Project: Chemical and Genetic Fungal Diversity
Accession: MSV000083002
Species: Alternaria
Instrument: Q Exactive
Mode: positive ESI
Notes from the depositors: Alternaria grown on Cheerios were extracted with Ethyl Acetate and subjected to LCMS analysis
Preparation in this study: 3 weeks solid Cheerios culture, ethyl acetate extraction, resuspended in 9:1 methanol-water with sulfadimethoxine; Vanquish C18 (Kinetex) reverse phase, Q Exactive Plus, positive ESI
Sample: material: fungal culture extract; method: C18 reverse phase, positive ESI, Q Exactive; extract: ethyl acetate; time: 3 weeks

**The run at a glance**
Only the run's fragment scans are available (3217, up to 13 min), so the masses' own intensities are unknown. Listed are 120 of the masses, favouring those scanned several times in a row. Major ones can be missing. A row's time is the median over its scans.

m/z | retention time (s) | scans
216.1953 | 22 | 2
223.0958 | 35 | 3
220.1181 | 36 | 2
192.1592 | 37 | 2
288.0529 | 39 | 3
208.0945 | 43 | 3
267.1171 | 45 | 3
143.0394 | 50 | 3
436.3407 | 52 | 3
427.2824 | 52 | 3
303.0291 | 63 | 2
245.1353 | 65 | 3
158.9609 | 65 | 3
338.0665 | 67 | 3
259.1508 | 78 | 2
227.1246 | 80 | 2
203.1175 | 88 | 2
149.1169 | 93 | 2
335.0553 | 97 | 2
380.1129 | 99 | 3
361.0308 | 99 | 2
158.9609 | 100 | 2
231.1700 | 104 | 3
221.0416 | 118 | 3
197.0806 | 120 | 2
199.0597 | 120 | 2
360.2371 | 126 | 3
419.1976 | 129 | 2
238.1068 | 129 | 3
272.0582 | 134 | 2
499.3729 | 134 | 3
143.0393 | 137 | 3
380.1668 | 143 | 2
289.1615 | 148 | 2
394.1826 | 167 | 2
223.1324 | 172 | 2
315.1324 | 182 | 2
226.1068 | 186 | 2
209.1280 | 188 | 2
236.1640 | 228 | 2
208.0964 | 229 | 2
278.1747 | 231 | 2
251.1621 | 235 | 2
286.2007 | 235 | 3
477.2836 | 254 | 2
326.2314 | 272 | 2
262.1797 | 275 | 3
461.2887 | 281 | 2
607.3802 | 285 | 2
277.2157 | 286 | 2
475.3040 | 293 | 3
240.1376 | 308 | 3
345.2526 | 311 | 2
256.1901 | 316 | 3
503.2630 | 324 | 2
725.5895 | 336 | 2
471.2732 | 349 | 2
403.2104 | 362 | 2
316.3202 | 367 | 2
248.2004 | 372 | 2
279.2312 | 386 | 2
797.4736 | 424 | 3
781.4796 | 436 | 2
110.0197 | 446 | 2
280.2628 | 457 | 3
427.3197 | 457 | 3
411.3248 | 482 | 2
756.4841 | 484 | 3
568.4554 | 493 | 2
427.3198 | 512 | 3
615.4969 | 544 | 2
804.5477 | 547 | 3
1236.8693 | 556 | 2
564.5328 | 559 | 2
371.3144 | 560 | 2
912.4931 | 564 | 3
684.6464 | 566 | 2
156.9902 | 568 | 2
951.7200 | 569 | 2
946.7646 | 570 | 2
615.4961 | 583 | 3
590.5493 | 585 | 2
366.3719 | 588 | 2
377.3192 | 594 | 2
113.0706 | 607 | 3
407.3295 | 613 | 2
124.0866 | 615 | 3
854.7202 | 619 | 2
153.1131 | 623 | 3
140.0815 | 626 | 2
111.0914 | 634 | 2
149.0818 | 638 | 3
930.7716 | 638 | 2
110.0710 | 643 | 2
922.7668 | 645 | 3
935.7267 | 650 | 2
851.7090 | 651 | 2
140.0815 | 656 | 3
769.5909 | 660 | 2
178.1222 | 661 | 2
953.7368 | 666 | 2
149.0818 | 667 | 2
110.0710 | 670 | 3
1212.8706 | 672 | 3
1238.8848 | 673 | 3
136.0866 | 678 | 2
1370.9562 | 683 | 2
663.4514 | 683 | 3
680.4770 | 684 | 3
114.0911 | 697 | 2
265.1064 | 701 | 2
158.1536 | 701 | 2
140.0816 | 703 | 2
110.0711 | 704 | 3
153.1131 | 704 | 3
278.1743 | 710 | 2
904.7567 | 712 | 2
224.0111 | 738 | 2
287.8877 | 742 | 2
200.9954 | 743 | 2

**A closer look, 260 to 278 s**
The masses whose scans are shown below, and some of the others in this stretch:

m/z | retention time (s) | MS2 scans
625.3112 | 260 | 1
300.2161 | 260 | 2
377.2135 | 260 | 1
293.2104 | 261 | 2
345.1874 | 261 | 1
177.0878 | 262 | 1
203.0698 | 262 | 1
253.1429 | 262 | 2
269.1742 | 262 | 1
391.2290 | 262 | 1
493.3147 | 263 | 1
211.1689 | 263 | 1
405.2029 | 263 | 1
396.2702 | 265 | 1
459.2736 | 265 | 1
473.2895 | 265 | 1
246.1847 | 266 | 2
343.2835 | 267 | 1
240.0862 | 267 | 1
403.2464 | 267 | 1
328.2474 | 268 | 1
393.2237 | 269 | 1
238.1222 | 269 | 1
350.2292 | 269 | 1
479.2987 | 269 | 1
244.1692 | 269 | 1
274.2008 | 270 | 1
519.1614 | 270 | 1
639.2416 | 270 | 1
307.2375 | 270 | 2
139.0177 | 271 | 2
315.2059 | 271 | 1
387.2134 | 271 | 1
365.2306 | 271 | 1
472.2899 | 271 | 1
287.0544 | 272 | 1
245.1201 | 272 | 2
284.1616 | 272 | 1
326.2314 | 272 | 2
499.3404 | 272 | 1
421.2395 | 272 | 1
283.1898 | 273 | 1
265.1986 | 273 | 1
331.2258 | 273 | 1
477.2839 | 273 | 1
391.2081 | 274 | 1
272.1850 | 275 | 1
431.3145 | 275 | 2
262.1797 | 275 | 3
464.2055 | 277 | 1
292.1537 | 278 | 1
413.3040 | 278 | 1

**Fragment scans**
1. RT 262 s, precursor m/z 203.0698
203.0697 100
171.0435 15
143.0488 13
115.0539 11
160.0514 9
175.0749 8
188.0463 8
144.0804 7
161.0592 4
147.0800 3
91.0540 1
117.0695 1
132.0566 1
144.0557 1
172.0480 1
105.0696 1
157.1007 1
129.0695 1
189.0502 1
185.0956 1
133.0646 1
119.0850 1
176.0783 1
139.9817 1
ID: Composition C12H11O3+; not identified further. Estimated probability 1.00.
Peak assignments:
  203.0697 C12H11O3+ precursor
  188.0463 C11H8O3+•
  175.0749 C11H11O2+ (CO lost)
  171.0435 C11H7O2+ (CH4O lost)
  161.0592 C10H9O2+ (C2H2O lost)
  160.0514 C10H8O2+•
  147.0800 C10H11O+ (C2O2 lost)
  143.0488 C10H7O+ (C2H4O2 lost)
  133.0646 C9H9O+ (C3H2O2 lost)
  129.0695 C10H9+ (C2H2O3 lost)
  119.0850 C9H11+ (C3O3 lost)
  117.0695 C9H9+ (C3H2O3 lost)
  115.0539 C9H7+ (C3H4O3 lost)
  105.0696 C8H9+ (C4H2O3 lost)
  91.0540 C7H7+ (C5H4O3 lost)

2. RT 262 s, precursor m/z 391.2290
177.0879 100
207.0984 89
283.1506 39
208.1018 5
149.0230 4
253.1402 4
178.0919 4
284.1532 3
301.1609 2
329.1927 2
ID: Putatively Hexa(methoxymethyl)melamine (C15H30N6O6, [M+H]+): N(COC)(COC)c1nc(N(COC)COC)nc(N(COC)COC)n1. Class: Organic nitrogen compounds > Organonitrogen compounds.
Peak assignments:
  329.1927 C13H25N6O4+ (C2H6O2 lost)
  301.1609 C11H21N6O4+ (C4H10O2 lost)
  207.0984 C8H11N6O+
  177.0879 C7H9N6+

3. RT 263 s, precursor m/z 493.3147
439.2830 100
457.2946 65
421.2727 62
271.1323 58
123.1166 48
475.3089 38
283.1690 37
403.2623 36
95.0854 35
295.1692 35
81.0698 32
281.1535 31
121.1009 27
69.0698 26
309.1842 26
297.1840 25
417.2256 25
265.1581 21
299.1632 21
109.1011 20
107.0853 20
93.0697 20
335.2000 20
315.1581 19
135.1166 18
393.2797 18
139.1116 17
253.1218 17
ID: Likely formula C28H44O7 ([M+H]+, ion C28H45O7+). Estimated probability 0.85. Class: Steroids and steroid derivatives.
Peak assignments:
  457.2946 C28H41O5+ (2 H2O lost)
  439.2830 C28H39O4+ (3 H2O lost)
  421.2727 C28H37O3+
  403.2623 C28H35O2+
  271.1323 C17H19O3+
  265.1581 C19H21O+
  253.1218 C17H17O2+
  139.1116 C9H15O+
  135.1166 C10H15+
  123.1166 C9H15+
  109.1011 C8H13+
  107.0853 C8H11+
  95.0854 C7H11+
  93.0697 C7H9+
  81.0698 C6H9+
  69.0698 C5H9+

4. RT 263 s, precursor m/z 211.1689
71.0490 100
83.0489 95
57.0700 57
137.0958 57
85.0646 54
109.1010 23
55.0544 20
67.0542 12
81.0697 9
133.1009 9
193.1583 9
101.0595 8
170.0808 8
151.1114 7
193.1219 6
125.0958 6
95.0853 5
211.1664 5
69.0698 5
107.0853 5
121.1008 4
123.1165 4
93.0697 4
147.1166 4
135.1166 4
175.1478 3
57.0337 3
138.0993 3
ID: Likely formula C13H22O2 ([M+H]+, ion C13H23O2+). Estimated probability 0.81.
Peak assignments:
  211.1664 C13H23O2+ precursor
  193.1583 C13H21O+ (H2O lost)
  151.1114 C10H15O+ (C3H8O lost)
  137.0958 C9H13O+ (C4H10O lost)
  133.1009 C10H13+
  125.0958 C8H13O+ (C5H10O lost)
  123.1165 C9H15+ (C4H8O2 lost)
  109.1010 C8H13+ (C5H10O2 lost)
  107.0853 C8H11+ (C5H12O2 lost)
  101.0595 C5H9O2+ (C8H14 lost)
  95.0853 C7H11+ (C6H12O2 lost)
  85.0646 C5H9O+ (C8H14O lost)
  83.0489 C5H7O+ (C8H16O lost)
  81.0697 C6H9+ (C7H14O2 lost)
  71.0490 C4H7O+ (C9H16O lost)
  69.0698 C5H9+ (C8H14O2 lost)
  67.0542 C5H7+ (C8H16O2 lost)
  57.0700 C4H9+ (C9H14O2 lost)
  55.0544 C4H7+ (C9H16O2 lost)

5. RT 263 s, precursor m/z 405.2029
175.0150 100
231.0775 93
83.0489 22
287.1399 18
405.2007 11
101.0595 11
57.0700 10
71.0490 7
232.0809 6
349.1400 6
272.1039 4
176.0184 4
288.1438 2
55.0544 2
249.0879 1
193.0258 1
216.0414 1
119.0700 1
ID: Tentative formulas, best first: C24H30NaO4+ 0.24. By mass alone: 101.0595 C5H9O2+, 83.0489 C5H7O+, 71.0490 C4H7O+, 57.0700 C4H9+.

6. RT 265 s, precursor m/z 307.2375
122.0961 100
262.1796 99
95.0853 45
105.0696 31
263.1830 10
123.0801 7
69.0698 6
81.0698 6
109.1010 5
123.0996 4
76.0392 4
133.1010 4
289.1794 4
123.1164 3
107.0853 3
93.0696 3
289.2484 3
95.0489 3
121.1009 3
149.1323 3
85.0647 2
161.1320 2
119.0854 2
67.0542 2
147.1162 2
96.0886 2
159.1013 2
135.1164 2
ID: Ion formula probably C18H31N2O2+. Estimated probability 0.63.
Peak assignments:
  262.1796 C16H24NO2+ (C2H7N lost)
  123.0801 C8H11O+ (C10H20N2O lost)
  122.0961 C8H12N+ (C10H19NO2 lost)
  109.1010 C8H13+ (C10H18N2O2 lost)
  105.0696 C8H9+
  95.0853 C7H11+
  81.0698 C6H9+
  69.0698 C5H9+

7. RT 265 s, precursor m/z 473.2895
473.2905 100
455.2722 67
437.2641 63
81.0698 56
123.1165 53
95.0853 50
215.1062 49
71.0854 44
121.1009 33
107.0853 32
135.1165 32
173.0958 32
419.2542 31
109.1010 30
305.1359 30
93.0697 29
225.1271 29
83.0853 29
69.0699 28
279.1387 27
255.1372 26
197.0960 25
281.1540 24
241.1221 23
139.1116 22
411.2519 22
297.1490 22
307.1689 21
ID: Ion formula probably C28H41O6+. Estimated probability 0.87.
Peak assignments:
  473.2905 C28H41O6+ precursor
  411.2519 C26H35O4+ (C2H6O2 lost)
  281.1540 C19H21O2+ (C9H20O4 lost)
  255.1372 C17H19O2+
  241.1221 C16H17O2+
  225.1271 C16H17O+
  215.1062 C14H15O2+
  197.0960 C14H13O+
  173.0958 C12H13O+
  139.1116 C9H15O+
  135.1165 C10H15+
  123.1165 C9H15+
  109.1010 C8H13+
  107.0853 C8H11+
  95.0853 C7H11+
  93.0697 C7H9+
  83.0853 C6H11+
  81.0698 C6H9+
  71.0854 C5H11+
  69.0699 C5H9+

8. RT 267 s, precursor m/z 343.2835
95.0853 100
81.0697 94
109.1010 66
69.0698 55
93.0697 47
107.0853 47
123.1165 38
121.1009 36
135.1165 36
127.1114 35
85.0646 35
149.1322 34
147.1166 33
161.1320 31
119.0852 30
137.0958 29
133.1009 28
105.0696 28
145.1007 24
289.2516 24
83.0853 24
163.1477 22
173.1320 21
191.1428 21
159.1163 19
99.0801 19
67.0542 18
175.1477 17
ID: Likely formula C20H38O4 ([M+H]+, ion C20H39O4+). Estimated probability 0.72.
Peak assignments:
  289.2516 C20H33O+ (3 H2O lost)
  175.1477 C13H19+
  173.1320 C13H17+
  163.1477 C12H19+
  161.1320 C12H17+
  159.1163 C12H15+
  149.1322 C11H17+
  147.1166 C11H15+
  145.1007 C11H13+
  137.0958 C9H13O+
  135.1165 C10H15+
  133.1009 C10H13+
  127.1114 C8H15O+
  123.1165 C9H15+
  119.0852 C9H11+
  109.1010 C8H13+
  107.0853 C8H11+
  105.0696 C8H9+
  99.0801 C6H11O+
  95.0853 C7H11+
  93.0697 C7H9+
  85.0646 C5H9O+
  83.0853 C6H11+
  81.0697 C6H9+
  69.0698 C5H9+
  67.0542 C5H7+

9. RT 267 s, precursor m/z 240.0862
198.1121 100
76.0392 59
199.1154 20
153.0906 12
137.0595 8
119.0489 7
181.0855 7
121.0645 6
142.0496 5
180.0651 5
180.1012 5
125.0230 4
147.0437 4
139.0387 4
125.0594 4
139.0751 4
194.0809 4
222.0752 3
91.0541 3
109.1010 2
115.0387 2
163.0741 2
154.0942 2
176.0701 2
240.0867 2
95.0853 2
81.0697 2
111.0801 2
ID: By mass alone: 137.0595 C8H9O2+, 121.0645 C8H9O+, 76.0392 C2H6NO2+.

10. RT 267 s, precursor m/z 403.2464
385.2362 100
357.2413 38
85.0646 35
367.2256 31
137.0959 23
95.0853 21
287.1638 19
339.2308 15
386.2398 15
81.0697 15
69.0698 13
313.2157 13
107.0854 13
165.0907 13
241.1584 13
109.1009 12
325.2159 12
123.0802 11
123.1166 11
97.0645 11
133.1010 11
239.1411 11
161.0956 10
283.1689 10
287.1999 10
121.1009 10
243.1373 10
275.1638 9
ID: Composition C24H35O5+; not identified further. Estimated probability 1.00. Class: Steroids and steroid derivatives.
Peak assignments:
  385.2362 C24H33O4+ (H2O lost)
  367.2256 C24H31O3+ (2 H2O lost)
  357.2413 C23H33O3+ (CH2O2 lost)
  339.2308 C23H31O2+ (CH2O2 + H2O lost)
  325.2159 C22H29O2+ (C2H6O3 lost)
  313.2157 C21H29O2+ (C3H6O3 lost)
  287.1999 C19H27O2+ (C5H8O3 lost)
  287.1638 C18H23O3+ (C6H12O2 lost)
  283.1689 C19H23O2+ (C5H12O3 lost)
  275.1638 C17H23O3+ (C7H12O2 lost)
  243.1373 C16H19O2+ (C8H16O3 lost)
  241.1584 C17H21O+ (C7H14O4 lost)
  165.0907 C10H13O2+
  161.0956 C11H13O+
  137.0959 C9H13O+
  133.1010 C10H13+
  123.1166 C9H15+
  123.0802 C8H11O+
  109.1009 C8H13+
  107.0854 C8H11+
  97.0645 C6H9O+
  95.0853 C7H11+
  85.0646 C5H9O+
  81.0697 C6H9+
  69.0698 C5H9+

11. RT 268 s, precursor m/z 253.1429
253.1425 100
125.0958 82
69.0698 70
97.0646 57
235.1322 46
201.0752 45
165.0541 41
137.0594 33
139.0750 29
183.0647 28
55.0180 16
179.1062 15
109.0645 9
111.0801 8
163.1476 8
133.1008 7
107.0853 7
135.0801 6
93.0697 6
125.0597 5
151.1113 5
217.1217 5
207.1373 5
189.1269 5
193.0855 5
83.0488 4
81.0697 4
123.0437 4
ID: Likely formula C14H20O4 ([M+H]+, ion C14H21O4+). Estimated probability 0.96.
Chance of each structure for C14H20O4 [M+H]+:
  4-hydroxy-3,5-dimethyl-5-[(E)-3-oxooct-6-enyl]furan-2-one, CC=CCCC(=O)CCC1(C)OC(=O)C(C)=C1O, p=0.10
  not listed, p=0.90
Peak assignments:
  253.1425 C14H21O4+ precursor
  235.1322 C14H19O3+ (H2O lost)
  217.1217 C14H17O2+ (2 H2O lost)
  207.1373 C13H19O2+ (CH2O2 lost)
  193.0855 C11H13O3+ (C3H8O lost)
  189.1269 C13H17O+ (CH2O2 + H2O lost)
  183.0647 C9H11O4+ (C5H10 lost)
  179.1062 C11H15O2+ (C3H6O2 lost)
  165.0541 C9H9O3+ (C5H12O lost)
  163.1476 C12H19+ (C2H2O4 lost)
  151.1113 C10H15O+ (C4H6O3 lost)
  139.0750 C8H11O2+ (C6H10O2 lost)
  137.0594 C8H9O2+ (C6H12O2 lost)
  135.0801 C9H11O+ (C5H10O3 lost)
  133.1008 C10H13+ (C4H8O4 lost)
  125.0958 C8H13O+ (C6H8O3 lost)
  125.0597 C7H9O2+ (C7H12O2 lost)
  123.0437 C7H7O2+ (C7H14O2 lost)
  111.0801 C7H11O+ (C7H10O3 lost)
  109.0645 C7H9O+ (C7H12O3 lost)
  107.0853 C8H11+ (C6H10O4 lost)
  97.0646 C6H9O+ (C8H12O3 lost)
  93.0697 C7H9+ (C7H12O4 lost)
  83.0488 C5H7O+ (C9H14O3 lost)
  81.0697 C6H9+ (C8H12O4 lost)
  69.0698 C5H9+ (C9H12O4 lost)
  55.0180 C3H3O+ (C11H18O3 lost)

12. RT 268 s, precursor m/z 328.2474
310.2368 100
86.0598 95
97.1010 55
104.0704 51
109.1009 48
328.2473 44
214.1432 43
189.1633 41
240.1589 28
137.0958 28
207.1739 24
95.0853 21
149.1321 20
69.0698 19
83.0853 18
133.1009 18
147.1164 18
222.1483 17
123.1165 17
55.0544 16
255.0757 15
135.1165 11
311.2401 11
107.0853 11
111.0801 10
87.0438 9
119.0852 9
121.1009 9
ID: Likely formula C18H33NO4 ([M+H]+, ion C18H34NO4+). Estimated probability 0.82.
Peak assignments:
  328.2473 C18H34NO4+ precursor
  310.2368 C18H32NO3+ (H2O lost)
  240.1589 C13H22NO3+ (C5H12O lost)
  214.1432 C11H20NO3+ (C7H14O lost)
  207.1739 C14H23O+ (C4H11NO3 lost)
  149.1321 C11H17+ (C7H17NO4 lost)
  147.1164 C11H15+
  137.0958 C9H13O+ (C9H21NO3 lost)
  135.1165 C10H15+ (C8H19NO4 lost)
  133.1009 C10H13+
  123.1165 C9H15+
  119.0852 C9H11+
  111.0801 C7H11O+
  109.1009 C8H13+
  107.0853 C8H11+
  104.0704 C4H10NO2+
  97.1010 C7H13+
  95.0853 C7H11+
  87.0438 C4H7O2+
  86.0598 C4H8NO+
  83.0853 C6H11+
  69.0698 C5H9+
  55.0544 C4H7+

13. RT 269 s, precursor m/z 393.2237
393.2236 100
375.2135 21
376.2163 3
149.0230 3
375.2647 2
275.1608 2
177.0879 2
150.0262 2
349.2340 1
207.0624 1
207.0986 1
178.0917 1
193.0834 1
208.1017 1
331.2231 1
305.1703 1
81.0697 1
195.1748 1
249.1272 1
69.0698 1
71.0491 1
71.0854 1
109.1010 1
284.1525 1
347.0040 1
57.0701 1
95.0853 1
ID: Likely formula C20H34O6 ([M+Na]+, ion C20H34NaO6+). Estimated probability 0.97.
Peak assignments:
  393.2236 C20H34NaO6+ precursor
  375.2135 C20H32NaO5+ (H2O lost)
  349.2340 C19H34NaO4+ (CO2 lost)
  331.2231 C19H32NaO3+ (CH2O3 lost)
  275.1608 C15H24NaO3+ (C5H10O3 lost)
  207.0986 C10H16NaO3+ (C10H18O3 lost)
  207.0624 C9H12NaO4+ (C11H22O2 lost)
  193.0834 C9H14NaO3+
  177.0879 C9H14NaO2+
  149.0230 C8H5O3+

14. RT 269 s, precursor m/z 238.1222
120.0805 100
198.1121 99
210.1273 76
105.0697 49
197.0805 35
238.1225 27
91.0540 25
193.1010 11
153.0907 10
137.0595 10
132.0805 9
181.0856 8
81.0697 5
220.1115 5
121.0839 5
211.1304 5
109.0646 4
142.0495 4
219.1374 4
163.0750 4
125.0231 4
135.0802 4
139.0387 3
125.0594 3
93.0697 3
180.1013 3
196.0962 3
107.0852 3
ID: Composition C16H16NO+; not identified further. Estimated probability 0.94.
Chance of each structure for C16H17NO2 [M+H-H2O]+:
  2-hydroxy-2-phenyl-N-(2-phenylethyl)acetamide, O=C(NCCc1ccccc1)C(O)c1ccccc1, p=0.24
  not listed, p=0.76
Peak assignments:
  238.1225 C16H16NO+ precursor
  220.1115 C16H14N+ (H2O lost)
  210.1273 C15H16N+ (CO lost)
  193.1010 C15H13+ (CH3NO lost)
  132.0805 C9H10N+ (C7H6O lost)
  120.0805 C8H10N+ (C8H6O lost)
  109.0646 C7H9O+ (C9H7N lost)
  105.0697 C8H9+ (C8H7NO lost)
  91.0540 C7H7+ (C9H9NO lost)
  81.0697 C6H9+ (C10H7NO lost)

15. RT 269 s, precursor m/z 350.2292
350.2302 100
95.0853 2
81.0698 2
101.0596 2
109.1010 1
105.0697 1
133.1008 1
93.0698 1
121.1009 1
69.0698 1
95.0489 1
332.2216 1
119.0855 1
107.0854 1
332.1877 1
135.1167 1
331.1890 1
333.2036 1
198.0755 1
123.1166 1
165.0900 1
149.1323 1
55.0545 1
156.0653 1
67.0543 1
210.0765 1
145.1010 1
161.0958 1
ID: Elutes with scan 12, and the two masses fit one molecule, C18H33NO4, as [M+H]+ there and [M+Na]+ here. The ion is then C18H33NNaO4+.
Peak assignments:
  350.2302 C18H33NNaO4+ precursor
  333.2036 C18H30NaO4+ (NH3 lost)
  165.0900 C10H13O2+
  161.0958 C11H13O+
  156.0653 C7H10NO3+ (C11H23NaO lost)
  149.1323 C11H17+
  145.1010 C11H13+
  135.1167 C10H15+
  133.1008 C10H13+
  123.1166 C9H15+
  119.0855 C9H11+
  109.1010 C8H13+
  107.0854 C8H11+
  105.0697 C8H9+
  101.0596 C5H9O2+
  95.0853 C7H11+
  95.0489 C6H7O+
  93.0698 C7H9+
  81.0698 C6H9+
  69.0698 C5H9+
  67.0543 C5H7+
  55.0545 C4H7+

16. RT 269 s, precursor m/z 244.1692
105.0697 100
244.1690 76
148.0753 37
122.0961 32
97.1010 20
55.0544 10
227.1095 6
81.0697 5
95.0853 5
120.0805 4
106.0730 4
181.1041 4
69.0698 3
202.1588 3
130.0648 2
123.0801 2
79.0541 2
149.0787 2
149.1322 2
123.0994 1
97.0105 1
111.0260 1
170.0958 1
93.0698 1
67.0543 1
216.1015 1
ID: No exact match. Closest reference: 3-hydroxynonanoyl phenethylamine, CCCCCCC(O)CC(=O)NCCc1ccccc1 ([M+H-H2O]+ 260.2009), shifted by -16.0313 (-CH4). Ion formula C16H22NO+. The link is tentative.
Peak assignments:
  244.1690 C16H22NO+ precursor
  148.0753 C9H10NO+ (C7H12 lost)
  130.0648 C9H8N+ (C7H14O lost)
  123.0801 C8H11O+ (C8H11N lost)
  122.0961 C8H12N+ (C8H10O lost)
  105.0697 C8H9+ (C8H13NO lost)
  97.1010 C7H13+ (C9H9NO lost)
  95.0853 C7H11+ (C9H11NO lost)
  93.0698 C7H9+ (C9H13NO lost)
  81.0697 C6H9+ (C10H13NO lost)
  79.0541 C6H7+ (C10H15NO lost)
  69.0698 C5H9+ (C11H13NO lost)
  67.0543 C5H7+ (C11H15NO lost)
  55.0544 C4H7+ (C12H15NO lost)

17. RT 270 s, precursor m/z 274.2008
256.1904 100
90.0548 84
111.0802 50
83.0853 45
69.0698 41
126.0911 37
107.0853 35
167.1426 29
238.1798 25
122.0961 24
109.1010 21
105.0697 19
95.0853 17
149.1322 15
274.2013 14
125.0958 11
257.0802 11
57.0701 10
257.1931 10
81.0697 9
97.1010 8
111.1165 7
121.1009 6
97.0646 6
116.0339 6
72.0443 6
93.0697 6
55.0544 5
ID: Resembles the [M+H]+ spectrum of 3-hydroxyundecanoyl glycine (CCCCCCCCC(O)CC(=O)NCC(=O)O, m/z 260.1856); the precursor differs by +CH2. Likely C14H27NO4, observed as [M+H]+. The formula is firmer than the structure.
Peak assignments:
  274.2013 C14H28NO4+ precursor
  256.1904 C14H26NO3+ (H2O lost)
  167.1426 C11H19O+ (C3H9NO3 lost)
  149.1322 C11H17+
  125.0958 C8H13O+ (C6H15NO3 lost)
  111.1165 C8H15+ (C6H13NO4 lost)
  111.0802 C7H11O+ (C7H17NO3 lost)
  109.1010 C8H13+ (C6H15NO4 lost)
  107.0853 C8H11+
  97.1010 C7H13+ (C7H15NO4 lost)
  97.0646 C6H9O+ (C8H19NO3 lost)
  95.0853 C7H11+ (C7H17NO4 lost)
  93.0697 C7H9+
  90.0548 C3H8NO2+ (C11H20O2 lost)
  83.0853 C6H11+ (C8H17NO4 lost)
  81.0697 C6H9+ (C8H19NO4 lost)
  69.0698 C5H9+
  57.0701 C4H9+
  55.0544 C4H7+

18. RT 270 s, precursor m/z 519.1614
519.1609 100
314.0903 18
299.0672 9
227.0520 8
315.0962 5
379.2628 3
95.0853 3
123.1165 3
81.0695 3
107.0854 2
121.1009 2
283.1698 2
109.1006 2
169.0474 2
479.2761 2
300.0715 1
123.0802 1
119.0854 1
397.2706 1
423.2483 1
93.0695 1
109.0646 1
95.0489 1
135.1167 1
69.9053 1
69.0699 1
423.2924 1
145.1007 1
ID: Ion formula probably C27H28NaO9+. Estimated probability 0.81.
Peak assignments:
  519.1609 C27H28NaO9+ precursor
  314.0903 C19H15NaO3+•
  299.0672 C18H12NaO3+
  227.0520 C8H12NaO6+
  169.0474 C6H10NaO4+
  145.1007 C11H13+
  135.1167 C10H15+
  123.1165 C9H15+
  123.0802 C8H11O+
  119.0854 C9H11+
  109.1006 C8H13+
  109.0646 C7H9O+
  107.0854 C8H11+
  95.0853 C7H11+
  95.0489 C6H7O+
  93.0695 C7H9+
  81.0695 C6H9+
  69.0699 C5H9+

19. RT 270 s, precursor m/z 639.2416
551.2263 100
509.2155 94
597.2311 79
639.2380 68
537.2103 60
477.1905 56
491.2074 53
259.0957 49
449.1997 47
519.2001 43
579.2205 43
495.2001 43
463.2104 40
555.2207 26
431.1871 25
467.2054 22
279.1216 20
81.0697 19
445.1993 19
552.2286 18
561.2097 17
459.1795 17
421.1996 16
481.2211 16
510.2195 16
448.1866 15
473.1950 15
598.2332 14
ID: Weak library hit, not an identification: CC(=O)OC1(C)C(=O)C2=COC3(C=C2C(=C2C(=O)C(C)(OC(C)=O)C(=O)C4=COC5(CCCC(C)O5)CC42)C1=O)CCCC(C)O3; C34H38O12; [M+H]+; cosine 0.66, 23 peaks. Losses from the precursor: C2H2O to 597.2311, C2H4O2 to 579.2205, C6H10O5 to 477.1905, C6H8O6 to 463.2104. By mass alone: 81.0697 C6H9+.

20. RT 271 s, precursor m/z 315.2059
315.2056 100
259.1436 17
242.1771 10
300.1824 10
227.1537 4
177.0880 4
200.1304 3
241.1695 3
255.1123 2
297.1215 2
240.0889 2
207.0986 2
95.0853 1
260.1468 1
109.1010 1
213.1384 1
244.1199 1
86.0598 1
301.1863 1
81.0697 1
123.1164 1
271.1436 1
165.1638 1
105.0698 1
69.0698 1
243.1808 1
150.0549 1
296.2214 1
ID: Composition C19H27N2O2+; not identified further. Estimated probability 0.99.
Peak assignments:
  315.2056 C19H27N2O2+ precursor
  300.1824 C18H24N2O2+•
  271.1436 C16H19N2O2+ (C3H8 lost)
  259.1436 C15H19N2O2+ (C4H8 lost)
  242.1771 C16H22N2+•
  241.1695 C16H21N2+ (C3H6O2 lost)
  227.1537 C15H19N2+ (C4H8O2 lost)
  213.1384 C14H17N2+ (C5H10O2 lost)
  200.1304 C13H16N2+•
  165.1638 C12H21+ (C7H6N2O2 lost)
  150.0549 C8H8NO2+ (C11H19N lost)
  123.1164 C9H15+ (C10H12N2O2 lost)
  109.1010 C8H13+
  105.0698 C8H9+
  95.0853 C7H11+
  86.0598 C4H8NO+
  81.0697 C6H9+
  69.0698 C5H9+

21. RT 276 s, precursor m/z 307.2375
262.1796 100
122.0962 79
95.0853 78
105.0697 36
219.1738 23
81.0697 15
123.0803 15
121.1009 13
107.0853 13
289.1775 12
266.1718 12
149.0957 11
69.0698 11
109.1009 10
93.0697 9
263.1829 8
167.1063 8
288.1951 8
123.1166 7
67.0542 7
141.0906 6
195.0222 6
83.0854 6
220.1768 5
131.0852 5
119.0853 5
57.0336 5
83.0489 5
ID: Ion formula probably C18H31N2O2+. Estimated probability 0.63.
Peak assignments:
  262.1796 C16H24NO2+ (C2H7N lost)
  219.1738 C15H23O+ (C3H8N2O lost)
  167.1063 C10H15O2+ (C8H16N2 lost)
  149.0957 C10H13O+ (C8H18N2O lost)
  141.0906 C8H13O2+ (C10H18N2 lost)
  131.0852 C10H11+ (C8H20N2O2 lost)
  123.1166 C9H15+ (C9H16N2O2 lost)
  123.0803 C8H11O+ (C10H20N2O lost)
  122.0962 C8H12N+ (C10H19NO2 lost)
  119.0853 C9H11+ (C9H20N2O2 lost)
  109.1009 C8H13+ (C10H18N2O2 lost)
  107.0853 C8H11+
  105.0697 C8H9+
  95.0853 C7H11+
  93.0697 C7H9+
  83.0854 C6H11+
  83.0489 C5H7O+
  81.0697 C6H9+
  69.0698 C5H9+
  67.0542 C5H7+
  57.0336 C3H5O+

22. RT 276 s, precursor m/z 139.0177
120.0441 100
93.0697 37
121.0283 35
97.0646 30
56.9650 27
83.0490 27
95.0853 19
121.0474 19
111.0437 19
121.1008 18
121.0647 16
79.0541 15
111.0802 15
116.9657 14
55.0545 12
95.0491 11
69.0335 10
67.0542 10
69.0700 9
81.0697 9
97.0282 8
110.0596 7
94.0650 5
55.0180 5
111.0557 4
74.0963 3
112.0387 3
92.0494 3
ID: Likely calcium adduct ion: CaC4H7N2O+. A better scan would help confirm this. Estimated probability 0.77.

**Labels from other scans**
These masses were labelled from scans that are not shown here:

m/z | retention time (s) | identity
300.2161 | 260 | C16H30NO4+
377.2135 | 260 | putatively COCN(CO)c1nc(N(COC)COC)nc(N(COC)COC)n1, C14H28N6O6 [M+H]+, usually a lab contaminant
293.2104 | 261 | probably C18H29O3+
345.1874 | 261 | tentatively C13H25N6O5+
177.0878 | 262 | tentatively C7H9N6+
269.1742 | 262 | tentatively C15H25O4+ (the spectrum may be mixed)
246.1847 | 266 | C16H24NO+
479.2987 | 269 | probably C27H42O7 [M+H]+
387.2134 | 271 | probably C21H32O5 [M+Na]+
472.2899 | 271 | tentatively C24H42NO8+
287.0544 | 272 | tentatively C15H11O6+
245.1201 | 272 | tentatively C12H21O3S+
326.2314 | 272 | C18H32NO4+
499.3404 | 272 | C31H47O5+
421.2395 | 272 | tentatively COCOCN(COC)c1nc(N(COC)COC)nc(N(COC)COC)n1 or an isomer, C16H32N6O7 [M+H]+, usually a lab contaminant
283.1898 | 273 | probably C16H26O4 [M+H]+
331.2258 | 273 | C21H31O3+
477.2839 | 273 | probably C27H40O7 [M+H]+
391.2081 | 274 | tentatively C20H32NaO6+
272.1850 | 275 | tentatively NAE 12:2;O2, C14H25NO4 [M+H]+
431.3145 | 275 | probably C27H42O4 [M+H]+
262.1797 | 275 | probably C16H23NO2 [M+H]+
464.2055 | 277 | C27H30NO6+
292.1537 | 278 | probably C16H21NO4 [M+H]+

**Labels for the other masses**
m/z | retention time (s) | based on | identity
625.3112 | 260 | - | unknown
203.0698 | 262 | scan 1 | C12H11O3+
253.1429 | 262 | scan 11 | probably C14H20O4 [M+H]+
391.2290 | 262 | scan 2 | putatively Hexa(methoxymethyl)melamine, C15H30N6O6 [M+H]+, usually a lab contaminant
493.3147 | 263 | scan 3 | probably C28H44O7 [M+H]+
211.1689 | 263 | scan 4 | probably C13H22O2 [M+H]+
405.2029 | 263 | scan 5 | unknown
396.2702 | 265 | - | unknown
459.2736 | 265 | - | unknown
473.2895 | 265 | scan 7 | tentatively C28H41O6+
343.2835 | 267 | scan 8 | probably C20H38O4 [M+H]+
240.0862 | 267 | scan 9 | unknown
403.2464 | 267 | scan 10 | C24H35O5+
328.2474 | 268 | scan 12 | probably C18H33NO4 [M+H]+
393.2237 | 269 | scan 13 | probably C20H34O6 [M+Na]+
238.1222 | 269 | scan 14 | C16H16NO+
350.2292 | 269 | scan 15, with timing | probably [M+Na]+ of the molecule that gives 328.2474 (C18H33NO4)
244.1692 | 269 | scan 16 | C16H22NO+
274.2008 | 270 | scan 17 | probably C14H27NO4 [M+H]+
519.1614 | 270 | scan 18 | tentatively C27H28NaO9+
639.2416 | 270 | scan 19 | unknown
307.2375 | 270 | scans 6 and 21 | tentatively C18H31N2O2+
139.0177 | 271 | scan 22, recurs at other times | probably a calcium adduct ion (perhaps background, or a peak's tail)
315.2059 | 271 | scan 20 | C19H27N2O2+
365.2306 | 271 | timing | probably [M+H]+ of the molecule that gives 387.2134 (C21H32O5)
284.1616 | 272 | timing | probably [M+Na]+ of the molecule that gives 262.1797 (C16H23NO2)
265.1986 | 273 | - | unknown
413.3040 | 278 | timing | probably [M+H-H2O]+ of the molecule that gives 431.3145 (C27H42O4)

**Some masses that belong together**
- At 268 s, 2 masses probably come from one molecule, C18H33NO4: 328.2474 [M+H]+ and 350.2292 [M+Na]+.
- At 271 s, 2 masses probably come from one molecule, C21H32O5: 387.2134 [M+Na]+ and 365.2306 [M+H]+.
- At 275 s, 2 masses probably come from one molecule, C27H42O4: 431.3145 [M+H]+ and 413.3040 [M+H-H2O]+.
- At 275 s, 2 masses probably come from one molecule, C16H23NO2: 262.1797 [M+H]+ and 284.1616 [M+Na]+.